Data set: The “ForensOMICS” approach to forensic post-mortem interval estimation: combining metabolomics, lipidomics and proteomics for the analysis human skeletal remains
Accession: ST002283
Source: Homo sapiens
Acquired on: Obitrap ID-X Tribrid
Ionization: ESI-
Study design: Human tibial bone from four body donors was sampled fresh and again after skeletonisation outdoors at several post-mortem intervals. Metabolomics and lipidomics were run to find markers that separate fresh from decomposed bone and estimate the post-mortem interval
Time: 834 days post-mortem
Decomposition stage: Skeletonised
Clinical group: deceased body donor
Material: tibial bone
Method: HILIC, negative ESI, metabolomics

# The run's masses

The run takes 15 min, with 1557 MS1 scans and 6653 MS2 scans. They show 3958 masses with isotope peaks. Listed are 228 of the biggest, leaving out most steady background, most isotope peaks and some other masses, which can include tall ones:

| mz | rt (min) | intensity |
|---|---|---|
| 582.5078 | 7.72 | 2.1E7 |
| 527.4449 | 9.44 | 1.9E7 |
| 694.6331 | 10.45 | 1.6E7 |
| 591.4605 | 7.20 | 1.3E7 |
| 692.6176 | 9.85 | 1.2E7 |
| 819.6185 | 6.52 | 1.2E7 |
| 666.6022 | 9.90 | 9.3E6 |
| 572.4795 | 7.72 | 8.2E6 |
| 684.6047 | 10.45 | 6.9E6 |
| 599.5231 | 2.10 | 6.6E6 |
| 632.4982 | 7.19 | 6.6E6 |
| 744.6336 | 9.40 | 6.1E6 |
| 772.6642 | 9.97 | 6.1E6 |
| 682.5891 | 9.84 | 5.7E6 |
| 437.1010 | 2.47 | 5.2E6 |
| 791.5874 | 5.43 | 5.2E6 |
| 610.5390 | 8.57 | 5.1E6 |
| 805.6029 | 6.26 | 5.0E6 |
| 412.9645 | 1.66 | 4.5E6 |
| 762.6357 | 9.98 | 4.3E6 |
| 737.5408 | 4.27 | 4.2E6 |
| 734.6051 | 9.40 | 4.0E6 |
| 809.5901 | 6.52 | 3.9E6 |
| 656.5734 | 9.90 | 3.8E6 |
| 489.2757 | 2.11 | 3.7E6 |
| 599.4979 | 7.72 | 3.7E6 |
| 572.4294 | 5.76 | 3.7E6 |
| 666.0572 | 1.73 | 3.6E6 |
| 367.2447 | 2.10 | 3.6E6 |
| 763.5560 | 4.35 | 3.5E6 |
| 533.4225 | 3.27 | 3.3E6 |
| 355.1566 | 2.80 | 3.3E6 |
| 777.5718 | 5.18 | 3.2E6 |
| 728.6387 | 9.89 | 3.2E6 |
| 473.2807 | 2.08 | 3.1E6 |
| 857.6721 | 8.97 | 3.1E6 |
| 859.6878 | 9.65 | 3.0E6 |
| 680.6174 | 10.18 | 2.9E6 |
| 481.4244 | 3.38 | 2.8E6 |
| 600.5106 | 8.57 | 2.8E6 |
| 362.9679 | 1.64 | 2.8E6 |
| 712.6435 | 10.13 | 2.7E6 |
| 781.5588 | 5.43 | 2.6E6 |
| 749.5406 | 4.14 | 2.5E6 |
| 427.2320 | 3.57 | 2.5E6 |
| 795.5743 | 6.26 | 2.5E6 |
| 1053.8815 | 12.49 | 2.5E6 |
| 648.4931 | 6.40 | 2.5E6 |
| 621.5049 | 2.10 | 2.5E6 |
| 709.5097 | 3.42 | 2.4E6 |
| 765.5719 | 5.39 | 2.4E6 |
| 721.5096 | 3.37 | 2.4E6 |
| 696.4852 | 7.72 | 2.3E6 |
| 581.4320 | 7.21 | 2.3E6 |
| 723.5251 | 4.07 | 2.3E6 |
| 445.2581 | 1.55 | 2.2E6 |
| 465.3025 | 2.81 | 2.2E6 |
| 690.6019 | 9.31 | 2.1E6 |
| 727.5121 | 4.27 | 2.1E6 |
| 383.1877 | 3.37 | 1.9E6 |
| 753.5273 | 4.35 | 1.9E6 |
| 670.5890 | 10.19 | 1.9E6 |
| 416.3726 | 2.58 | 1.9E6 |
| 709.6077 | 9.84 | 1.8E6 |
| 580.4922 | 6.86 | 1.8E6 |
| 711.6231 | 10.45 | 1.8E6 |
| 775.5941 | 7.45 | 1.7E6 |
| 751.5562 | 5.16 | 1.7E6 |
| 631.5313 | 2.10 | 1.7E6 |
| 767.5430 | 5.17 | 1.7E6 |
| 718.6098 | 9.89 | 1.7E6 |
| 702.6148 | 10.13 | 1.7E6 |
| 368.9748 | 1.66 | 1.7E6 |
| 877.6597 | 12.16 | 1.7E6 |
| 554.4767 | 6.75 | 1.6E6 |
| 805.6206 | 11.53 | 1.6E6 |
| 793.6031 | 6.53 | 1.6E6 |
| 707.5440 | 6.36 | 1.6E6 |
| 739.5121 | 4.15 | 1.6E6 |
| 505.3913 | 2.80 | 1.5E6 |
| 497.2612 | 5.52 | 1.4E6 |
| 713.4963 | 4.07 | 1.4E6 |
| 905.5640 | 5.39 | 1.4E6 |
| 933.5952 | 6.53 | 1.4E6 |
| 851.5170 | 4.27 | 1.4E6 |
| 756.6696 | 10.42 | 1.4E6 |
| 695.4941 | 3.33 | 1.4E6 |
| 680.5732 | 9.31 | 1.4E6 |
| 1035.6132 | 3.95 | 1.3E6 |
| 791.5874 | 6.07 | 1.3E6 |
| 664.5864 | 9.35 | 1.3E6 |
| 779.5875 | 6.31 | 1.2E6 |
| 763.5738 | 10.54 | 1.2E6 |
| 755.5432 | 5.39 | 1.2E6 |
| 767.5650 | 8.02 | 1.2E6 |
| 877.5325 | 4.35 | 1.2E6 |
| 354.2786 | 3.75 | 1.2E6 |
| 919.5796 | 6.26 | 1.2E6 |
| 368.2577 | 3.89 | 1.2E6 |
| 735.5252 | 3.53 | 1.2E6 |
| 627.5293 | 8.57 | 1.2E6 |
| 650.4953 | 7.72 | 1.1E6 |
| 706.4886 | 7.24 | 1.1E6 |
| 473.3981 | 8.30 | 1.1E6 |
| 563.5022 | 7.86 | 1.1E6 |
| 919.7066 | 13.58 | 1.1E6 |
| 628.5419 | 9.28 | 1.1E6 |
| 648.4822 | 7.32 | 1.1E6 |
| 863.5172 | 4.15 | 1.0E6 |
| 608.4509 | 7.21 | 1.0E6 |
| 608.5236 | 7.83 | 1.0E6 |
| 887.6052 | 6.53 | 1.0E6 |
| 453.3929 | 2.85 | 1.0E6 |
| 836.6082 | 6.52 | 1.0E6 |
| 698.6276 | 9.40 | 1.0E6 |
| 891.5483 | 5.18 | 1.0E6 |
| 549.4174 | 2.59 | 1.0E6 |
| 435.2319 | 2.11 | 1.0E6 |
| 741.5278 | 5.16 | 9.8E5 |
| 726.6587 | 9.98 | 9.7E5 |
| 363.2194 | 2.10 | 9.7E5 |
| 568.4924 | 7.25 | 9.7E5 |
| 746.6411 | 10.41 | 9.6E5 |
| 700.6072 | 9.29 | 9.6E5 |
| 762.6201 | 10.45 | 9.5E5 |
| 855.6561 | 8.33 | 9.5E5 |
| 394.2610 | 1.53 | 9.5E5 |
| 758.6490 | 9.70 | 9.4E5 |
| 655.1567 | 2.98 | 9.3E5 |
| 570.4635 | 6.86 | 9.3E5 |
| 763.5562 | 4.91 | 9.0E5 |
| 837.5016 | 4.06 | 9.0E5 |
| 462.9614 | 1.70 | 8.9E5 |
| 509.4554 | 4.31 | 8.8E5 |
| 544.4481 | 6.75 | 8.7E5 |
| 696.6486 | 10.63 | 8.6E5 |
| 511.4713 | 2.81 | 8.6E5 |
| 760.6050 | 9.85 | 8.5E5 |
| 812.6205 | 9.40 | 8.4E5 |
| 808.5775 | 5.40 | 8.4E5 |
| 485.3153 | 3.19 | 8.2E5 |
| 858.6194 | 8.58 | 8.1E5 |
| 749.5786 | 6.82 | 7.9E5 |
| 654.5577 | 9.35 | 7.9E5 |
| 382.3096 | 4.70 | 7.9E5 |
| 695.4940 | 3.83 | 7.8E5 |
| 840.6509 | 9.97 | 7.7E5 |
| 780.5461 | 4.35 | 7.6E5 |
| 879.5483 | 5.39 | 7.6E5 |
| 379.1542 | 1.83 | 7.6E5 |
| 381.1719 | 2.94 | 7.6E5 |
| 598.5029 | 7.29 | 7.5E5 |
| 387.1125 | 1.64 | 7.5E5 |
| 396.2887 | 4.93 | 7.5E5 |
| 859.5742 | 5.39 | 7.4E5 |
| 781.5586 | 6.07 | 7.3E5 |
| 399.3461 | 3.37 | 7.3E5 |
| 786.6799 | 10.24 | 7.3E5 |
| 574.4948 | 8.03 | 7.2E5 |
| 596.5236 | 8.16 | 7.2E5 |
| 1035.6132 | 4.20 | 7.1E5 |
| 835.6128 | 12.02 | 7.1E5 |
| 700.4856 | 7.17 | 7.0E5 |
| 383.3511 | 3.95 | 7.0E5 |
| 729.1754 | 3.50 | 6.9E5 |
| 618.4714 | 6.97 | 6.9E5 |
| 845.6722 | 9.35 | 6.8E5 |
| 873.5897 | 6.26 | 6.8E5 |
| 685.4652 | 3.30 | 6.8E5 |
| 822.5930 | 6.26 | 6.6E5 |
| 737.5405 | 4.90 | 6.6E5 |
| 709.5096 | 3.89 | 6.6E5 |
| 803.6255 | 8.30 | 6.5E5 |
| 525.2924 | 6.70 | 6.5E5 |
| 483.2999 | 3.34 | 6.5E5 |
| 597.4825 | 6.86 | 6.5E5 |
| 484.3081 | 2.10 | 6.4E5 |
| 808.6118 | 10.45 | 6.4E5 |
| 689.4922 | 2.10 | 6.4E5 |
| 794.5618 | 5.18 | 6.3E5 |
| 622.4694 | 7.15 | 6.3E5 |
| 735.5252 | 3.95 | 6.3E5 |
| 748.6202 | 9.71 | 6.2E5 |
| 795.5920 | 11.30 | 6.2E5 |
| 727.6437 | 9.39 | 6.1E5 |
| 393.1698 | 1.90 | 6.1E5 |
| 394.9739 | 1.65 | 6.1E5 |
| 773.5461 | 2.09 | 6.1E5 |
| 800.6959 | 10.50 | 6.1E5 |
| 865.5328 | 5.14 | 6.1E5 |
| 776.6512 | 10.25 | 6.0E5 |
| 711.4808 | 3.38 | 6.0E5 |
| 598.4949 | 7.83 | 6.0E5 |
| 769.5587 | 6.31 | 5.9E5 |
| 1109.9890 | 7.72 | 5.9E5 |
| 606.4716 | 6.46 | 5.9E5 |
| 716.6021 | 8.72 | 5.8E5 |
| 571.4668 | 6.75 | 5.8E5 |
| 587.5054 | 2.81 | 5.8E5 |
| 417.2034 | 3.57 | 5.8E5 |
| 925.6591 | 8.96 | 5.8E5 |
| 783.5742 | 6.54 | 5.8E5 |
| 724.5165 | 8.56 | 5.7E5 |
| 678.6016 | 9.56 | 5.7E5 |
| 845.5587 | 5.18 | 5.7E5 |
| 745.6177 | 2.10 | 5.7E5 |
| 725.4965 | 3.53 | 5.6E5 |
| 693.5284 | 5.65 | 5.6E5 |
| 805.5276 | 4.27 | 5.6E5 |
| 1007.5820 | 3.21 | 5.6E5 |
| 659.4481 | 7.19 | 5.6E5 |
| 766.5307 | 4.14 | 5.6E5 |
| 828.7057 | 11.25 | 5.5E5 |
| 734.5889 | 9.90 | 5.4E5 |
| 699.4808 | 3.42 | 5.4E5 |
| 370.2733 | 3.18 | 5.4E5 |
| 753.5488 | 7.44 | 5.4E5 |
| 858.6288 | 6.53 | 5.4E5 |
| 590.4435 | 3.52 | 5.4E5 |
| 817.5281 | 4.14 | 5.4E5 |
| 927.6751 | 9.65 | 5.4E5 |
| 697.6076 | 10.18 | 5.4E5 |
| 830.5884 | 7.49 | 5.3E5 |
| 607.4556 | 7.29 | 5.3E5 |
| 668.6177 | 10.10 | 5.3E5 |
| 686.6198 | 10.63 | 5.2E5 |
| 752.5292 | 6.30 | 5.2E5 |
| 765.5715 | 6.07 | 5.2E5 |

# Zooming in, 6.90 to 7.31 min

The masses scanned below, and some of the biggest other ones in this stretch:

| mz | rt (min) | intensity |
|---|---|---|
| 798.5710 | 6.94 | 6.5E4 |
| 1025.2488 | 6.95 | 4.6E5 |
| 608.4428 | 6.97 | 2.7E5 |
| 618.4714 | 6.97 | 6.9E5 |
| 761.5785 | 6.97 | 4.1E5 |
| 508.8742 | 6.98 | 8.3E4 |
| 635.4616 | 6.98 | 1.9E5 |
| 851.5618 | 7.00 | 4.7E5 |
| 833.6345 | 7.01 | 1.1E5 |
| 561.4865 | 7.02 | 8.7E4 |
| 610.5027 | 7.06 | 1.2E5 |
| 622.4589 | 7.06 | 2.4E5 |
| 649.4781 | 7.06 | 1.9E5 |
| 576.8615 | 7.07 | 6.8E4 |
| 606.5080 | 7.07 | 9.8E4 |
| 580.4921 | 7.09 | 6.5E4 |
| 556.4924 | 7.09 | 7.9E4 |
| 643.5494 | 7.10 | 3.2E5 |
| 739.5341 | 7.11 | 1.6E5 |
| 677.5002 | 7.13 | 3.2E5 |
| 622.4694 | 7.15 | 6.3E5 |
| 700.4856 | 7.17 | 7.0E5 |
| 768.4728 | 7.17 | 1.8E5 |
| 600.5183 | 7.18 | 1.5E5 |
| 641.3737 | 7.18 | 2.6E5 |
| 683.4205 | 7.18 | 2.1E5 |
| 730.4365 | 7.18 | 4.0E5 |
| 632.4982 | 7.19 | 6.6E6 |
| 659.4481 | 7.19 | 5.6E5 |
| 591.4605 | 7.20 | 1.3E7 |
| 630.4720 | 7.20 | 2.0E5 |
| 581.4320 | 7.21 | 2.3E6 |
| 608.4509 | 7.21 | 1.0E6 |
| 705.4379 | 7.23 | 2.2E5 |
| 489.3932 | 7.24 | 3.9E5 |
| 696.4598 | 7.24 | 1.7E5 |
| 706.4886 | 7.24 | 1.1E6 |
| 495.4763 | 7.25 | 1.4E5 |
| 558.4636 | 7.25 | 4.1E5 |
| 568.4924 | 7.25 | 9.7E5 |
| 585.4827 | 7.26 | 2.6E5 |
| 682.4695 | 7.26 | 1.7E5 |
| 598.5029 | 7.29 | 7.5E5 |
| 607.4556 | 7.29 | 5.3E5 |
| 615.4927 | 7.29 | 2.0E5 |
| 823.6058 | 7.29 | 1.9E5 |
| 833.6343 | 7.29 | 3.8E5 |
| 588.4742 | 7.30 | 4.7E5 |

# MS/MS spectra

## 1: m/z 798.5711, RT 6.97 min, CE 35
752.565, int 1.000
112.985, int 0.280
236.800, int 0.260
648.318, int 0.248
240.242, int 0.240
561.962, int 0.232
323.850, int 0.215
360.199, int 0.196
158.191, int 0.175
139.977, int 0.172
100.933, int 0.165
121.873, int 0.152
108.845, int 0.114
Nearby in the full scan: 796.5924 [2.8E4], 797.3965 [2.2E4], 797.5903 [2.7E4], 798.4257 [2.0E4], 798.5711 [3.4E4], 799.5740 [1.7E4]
The ion is C44H80NO11-. This scan alone may not settle the call. Much of the strong signal is not assigned to this ion.

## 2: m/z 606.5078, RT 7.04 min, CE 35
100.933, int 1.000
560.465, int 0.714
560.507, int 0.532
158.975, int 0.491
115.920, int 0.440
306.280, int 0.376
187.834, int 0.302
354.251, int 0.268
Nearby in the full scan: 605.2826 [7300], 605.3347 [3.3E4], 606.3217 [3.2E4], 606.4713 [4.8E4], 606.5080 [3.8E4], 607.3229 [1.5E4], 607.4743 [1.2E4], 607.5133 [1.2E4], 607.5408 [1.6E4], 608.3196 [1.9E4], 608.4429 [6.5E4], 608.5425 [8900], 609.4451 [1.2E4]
The ion is C37H68NO5-. Much of the strong signal is not assigned to this ion. The spectrum may be mixed.

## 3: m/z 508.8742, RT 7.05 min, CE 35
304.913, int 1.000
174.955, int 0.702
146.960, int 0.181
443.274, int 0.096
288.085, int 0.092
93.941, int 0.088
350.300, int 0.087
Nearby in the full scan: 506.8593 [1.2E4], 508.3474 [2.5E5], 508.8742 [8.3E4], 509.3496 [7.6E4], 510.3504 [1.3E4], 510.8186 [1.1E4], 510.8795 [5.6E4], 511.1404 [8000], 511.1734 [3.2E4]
Likely inorganic or metal-containing ion. Confidence 0.80. The spectrum may be mixed.

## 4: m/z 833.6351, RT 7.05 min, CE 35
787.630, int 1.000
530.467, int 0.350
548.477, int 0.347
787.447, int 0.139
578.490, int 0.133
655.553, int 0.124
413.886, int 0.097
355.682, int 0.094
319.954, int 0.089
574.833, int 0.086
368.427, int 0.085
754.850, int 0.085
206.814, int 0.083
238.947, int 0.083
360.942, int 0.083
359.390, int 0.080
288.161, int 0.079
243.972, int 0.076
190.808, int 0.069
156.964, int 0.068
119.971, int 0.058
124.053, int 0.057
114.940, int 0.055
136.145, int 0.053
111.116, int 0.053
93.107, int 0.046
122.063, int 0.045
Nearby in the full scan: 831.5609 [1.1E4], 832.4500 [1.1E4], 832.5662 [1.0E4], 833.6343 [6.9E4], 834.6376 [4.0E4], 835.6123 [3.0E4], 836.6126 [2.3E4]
Neutral losses: CH2O2 to 787.630.

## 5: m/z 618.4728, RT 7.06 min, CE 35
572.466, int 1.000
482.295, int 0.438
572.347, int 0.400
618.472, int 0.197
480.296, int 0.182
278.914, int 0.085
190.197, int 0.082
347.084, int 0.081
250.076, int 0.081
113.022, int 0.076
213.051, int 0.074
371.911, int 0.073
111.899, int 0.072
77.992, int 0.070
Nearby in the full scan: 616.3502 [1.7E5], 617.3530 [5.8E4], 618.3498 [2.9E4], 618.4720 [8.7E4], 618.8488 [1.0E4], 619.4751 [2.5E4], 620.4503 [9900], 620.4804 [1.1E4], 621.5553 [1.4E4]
The ion is C37H64NO6-.

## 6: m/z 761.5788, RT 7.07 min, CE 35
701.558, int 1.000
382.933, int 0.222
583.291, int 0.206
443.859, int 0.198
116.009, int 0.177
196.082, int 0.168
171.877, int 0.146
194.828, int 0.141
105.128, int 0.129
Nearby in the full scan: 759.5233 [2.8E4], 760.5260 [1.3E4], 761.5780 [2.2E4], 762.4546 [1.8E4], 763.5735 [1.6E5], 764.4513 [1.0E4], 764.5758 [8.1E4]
Tentatively the lipid PE-Cer 37:1;O2 (C39H79N2O6P, [M+CH3COO]-). Much of the strong signal is not assigned to this ion.

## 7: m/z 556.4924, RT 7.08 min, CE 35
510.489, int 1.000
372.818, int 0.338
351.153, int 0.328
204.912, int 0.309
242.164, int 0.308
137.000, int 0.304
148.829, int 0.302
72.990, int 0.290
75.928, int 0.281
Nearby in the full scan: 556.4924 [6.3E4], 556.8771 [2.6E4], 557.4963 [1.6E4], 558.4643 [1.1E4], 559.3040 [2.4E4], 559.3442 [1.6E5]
Tentative composition C33H66NO5-. Much of the strong signal is not assigned to this ion.

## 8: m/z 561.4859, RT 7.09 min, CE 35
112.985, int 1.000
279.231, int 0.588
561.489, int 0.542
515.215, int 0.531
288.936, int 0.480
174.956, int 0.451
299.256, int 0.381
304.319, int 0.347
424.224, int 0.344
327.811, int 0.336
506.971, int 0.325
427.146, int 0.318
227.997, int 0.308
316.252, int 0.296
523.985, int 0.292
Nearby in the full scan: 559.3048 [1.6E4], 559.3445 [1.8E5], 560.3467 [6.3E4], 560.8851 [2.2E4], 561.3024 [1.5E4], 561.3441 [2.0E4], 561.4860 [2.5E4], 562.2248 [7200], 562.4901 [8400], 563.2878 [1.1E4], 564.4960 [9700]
The ion is C36H65O4-. This scan alone may not settle the call. Much of the strong signal is not assigned to this ion. The spectrum may be mixed.

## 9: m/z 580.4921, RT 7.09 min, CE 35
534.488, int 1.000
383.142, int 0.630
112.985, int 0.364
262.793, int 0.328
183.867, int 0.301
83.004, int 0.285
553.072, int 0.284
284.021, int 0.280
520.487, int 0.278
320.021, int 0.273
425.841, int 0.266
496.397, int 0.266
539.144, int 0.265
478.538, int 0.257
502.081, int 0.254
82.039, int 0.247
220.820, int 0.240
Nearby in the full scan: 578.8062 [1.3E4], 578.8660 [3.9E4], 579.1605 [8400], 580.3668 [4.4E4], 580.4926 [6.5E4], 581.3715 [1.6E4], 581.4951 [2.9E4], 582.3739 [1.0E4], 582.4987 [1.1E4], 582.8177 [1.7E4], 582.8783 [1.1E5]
Tentative composition C35H66NO5-. This scan alone may not settle the call.

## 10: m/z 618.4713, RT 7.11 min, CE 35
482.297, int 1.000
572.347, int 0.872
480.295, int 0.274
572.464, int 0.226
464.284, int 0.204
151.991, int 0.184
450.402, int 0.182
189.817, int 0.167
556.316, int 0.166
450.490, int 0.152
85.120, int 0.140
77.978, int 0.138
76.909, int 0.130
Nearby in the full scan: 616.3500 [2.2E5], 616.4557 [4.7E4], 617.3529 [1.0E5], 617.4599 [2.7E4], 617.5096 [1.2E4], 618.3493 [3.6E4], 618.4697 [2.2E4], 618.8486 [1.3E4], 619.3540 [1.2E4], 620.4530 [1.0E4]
The ion is C37H64NO6-. This scan alone may not settle the call. Much of the strong signal is not assigned to this ion. The spectrum may be mixed.

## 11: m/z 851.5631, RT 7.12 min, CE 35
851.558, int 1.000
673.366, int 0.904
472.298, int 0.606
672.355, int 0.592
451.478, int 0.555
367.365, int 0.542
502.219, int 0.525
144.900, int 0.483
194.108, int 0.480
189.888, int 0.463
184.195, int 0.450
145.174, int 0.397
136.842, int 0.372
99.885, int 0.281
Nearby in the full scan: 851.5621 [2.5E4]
Tentative composition C44H84O13P-. This scan alone may not settle the call. Much of the strong signal is not assigned to this ion.

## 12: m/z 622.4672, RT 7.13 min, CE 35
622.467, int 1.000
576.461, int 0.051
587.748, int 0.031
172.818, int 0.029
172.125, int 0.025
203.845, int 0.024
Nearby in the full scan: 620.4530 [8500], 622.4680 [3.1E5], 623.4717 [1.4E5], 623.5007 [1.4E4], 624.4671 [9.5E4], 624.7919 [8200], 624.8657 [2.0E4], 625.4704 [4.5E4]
Tentative composition C36H64NO7-.

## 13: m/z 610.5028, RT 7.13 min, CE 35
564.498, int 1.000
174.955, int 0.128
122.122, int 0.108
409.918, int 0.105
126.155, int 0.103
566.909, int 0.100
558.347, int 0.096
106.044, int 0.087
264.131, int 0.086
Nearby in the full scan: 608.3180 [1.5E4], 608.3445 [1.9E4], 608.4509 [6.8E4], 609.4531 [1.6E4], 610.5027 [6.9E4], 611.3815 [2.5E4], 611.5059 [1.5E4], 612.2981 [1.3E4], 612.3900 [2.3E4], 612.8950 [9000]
Tentative composition C36H68NO6-. Confidence 0.65.
Fragment ions:
m/z 564.498 C35H66NO4- (CH2O2 lost)

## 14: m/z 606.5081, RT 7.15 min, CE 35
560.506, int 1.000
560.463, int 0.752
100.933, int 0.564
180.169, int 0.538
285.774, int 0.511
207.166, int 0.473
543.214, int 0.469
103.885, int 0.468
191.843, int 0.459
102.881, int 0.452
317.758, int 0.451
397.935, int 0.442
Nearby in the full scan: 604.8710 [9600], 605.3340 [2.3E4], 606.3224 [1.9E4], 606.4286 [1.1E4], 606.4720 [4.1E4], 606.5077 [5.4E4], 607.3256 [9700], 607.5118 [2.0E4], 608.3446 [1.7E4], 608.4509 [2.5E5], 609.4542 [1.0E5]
Tentative composition C37H68NO5-. Much of the strong signal is not assigned to this ion. The spectrum may be mixed.

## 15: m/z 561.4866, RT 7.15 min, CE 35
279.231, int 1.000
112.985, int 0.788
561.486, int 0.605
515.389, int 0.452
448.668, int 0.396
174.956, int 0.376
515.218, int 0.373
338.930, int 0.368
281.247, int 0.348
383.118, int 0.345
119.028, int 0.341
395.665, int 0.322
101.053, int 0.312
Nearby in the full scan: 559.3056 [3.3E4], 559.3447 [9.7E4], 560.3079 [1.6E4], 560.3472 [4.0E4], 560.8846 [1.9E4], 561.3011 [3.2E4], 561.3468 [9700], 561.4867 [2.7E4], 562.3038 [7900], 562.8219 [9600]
Tentative composition C36H65O4-. Much of the strong signal is not assigned to this ion. The spectrum may be mixed.

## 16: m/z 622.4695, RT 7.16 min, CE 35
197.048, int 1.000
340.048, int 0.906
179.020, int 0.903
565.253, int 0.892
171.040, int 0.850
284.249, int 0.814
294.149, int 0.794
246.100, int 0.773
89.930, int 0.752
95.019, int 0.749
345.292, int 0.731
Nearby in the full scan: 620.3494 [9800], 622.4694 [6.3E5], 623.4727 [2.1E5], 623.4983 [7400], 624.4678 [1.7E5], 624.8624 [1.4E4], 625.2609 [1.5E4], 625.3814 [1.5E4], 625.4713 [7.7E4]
Tentative composition C36H64NO7-. This scan alone may not settle the call.

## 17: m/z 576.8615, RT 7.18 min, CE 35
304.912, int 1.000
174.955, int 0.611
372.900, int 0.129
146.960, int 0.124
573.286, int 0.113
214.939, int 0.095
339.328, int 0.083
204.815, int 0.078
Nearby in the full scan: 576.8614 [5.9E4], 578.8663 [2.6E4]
Likely inorganic or metal-containing ion. Confidence 0.80.

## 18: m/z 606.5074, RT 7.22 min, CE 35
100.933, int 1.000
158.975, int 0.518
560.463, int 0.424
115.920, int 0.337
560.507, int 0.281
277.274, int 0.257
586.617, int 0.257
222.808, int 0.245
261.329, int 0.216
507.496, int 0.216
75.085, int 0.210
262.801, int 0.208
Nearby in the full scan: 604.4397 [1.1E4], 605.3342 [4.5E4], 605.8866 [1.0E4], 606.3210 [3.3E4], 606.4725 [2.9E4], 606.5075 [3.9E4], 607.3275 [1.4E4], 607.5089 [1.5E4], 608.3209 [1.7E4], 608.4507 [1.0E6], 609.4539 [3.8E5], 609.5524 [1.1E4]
The ion is C37H68NO5-. This scan alone may not settle the call. Much of the strong signal is not assigned to this ion. The spectrum may be mixed.

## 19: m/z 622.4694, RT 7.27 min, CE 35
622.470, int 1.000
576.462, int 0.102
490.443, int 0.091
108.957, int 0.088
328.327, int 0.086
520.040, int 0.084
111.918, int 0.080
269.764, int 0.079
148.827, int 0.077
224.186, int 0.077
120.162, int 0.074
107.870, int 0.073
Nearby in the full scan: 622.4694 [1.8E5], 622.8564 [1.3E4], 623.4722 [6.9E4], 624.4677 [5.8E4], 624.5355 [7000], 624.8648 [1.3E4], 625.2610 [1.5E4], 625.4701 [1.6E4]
Tentative composition C36H64NO7-. This scan alone may not settle the call.

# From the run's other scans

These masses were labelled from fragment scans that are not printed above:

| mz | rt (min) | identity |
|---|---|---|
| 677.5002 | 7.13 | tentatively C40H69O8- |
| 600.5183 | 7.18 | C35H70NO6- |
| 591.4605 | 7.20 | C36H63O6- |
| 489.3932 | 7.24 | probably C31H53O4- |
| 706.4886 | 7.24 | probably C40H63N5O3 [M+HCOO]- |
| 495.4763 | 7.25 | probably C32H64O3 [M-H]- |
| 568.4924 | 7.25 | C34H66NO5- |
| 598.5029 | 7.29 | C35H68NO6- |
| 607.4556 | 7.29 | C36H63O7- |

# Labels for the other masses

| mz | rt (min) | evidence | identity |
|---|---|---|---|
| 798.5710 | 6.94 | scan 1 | probably C44H80NO11- (the spectrum may be mixed) |
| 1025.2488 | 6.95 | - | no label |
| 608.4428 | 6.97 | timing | probably [M+Cl]- of the molecule that gives 618.4714 (C36H63NO4) |
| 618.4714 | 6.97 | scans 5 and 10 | probably C37H64NO6-, which with 608.4428 and 635.4616 fits [M+HCOO]- of C36H63NO4 |
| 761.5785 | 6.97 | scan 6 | tentatively PE-Cer 37:1;O2, C39H79N2O6P [M+CH3COO]- (the spectrum may be mixed) |
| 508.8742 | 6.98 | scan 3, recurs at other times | probably an inorganic or metal-containing ion (perhaps background, or a peak's tail) |
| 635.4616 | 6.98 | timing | probably [M+NO3]- of the molecule that gives 618.4714 (C36H63NO4) |
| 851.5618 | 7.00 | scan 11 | tentatively C44H84O13P- (the spectrum may be mixed) |
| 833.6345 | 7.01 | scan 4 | no label |
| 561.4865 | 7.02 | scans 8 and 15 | probably C36H65O4- (the spectrum may be mixed) |
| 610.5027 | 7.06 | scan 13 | tentatively C36H68NO6- |
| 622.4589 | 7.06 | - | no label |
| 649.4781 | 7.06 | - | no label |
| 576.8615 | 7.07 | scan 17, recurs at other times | probably an inorganic or metal-containing ion (perhaps background, or a peak's tail) |
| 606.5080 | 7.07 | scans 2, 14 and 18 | probably C37H68NO5- (the spectrum may be mixed) |
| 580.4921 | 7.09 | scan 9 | tentatively C35H66NO5- |
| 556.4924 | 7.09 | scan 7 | tentatively C33H66NO5- (the spectrum may be mixed) |
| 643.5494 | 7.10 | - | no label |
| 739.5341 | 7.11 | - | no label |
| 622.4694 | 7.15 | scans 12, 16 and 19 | tentatively C36H64NO7- |
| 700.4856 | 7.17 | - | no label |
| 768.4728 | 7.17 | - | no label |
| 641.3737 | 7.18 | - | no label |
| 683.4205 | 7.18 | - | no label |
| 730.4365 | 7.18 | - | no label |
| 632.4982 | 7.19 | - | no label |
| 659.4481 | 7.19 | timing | probably [M+HCOO+HCOONa]- of the molecule that gives 591.4605 (C35H62O4) |
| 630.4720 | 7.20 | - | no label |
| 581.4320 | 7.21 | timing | probably [M+Cl]- of the molecule that gives 591.4605 (C35H62O4) |
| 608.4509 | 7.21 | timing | probably [M+NO3]- of the molecule that gives 591.4605 (C35H62O4) |
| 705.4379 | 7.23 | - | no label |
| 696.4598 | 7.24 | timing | probably [M+Cl]- of the molecule that gives 706.4886 (C40H63N5O3) |
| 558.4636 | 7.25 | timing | probably [M+Cl]- of the molecule that gives 568.4924 (C33H65NO3) |
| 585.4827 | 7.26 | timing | probably [M+NO3]- of the molecule that gives 568.4924 (C33H65NO3) |
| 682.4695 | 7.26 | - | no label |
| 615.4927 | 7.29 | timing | probably [M+NO3]- of the molecule that gives 598.5029 (C34H67NO4) |
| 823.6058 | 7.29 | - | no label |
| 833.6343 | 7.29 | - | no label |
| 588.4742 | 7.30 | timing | probably [M+Cl]- of the molecule that gives 598.5029 (C34H67NO4) |

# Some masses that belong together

- At 6.97 min, 3 masses probably come from one molecule, C36H63NO4: 618.4714 [M+HCOO]-, 608.4428 [M+Cl]- and 635.4616 [M+NO3]-.
- At 7.20 min, 4 masses probably come from one molecule, C35H62O4: 591.4605 [M+HCOO]-, 581.4320 [M+Cl]-, 608.4509 [M+NO3]- and 659.4481 [M+HCOO+HCOONa]-.
- At 7.24 min, 2 masses probably come from one molecule, C40H63N5O3: 706.4886 [M+HCOO]- and 696.4598 [M+Cl]-.
- At 7.25 min, 3 masses probably come from one molecule, C33H65NO3: 568.4924 [M+HCOO]-, 558.4636 [M+Cl]- and 585.4827 [M+NO3]-.
- At 7.29 min, 3 masses probably come from one molecule, C34H67NO4: 598.5029 [M+HCOO]-, 588.4742 [M+Cl]- and 615.4927 [M+NO3]-.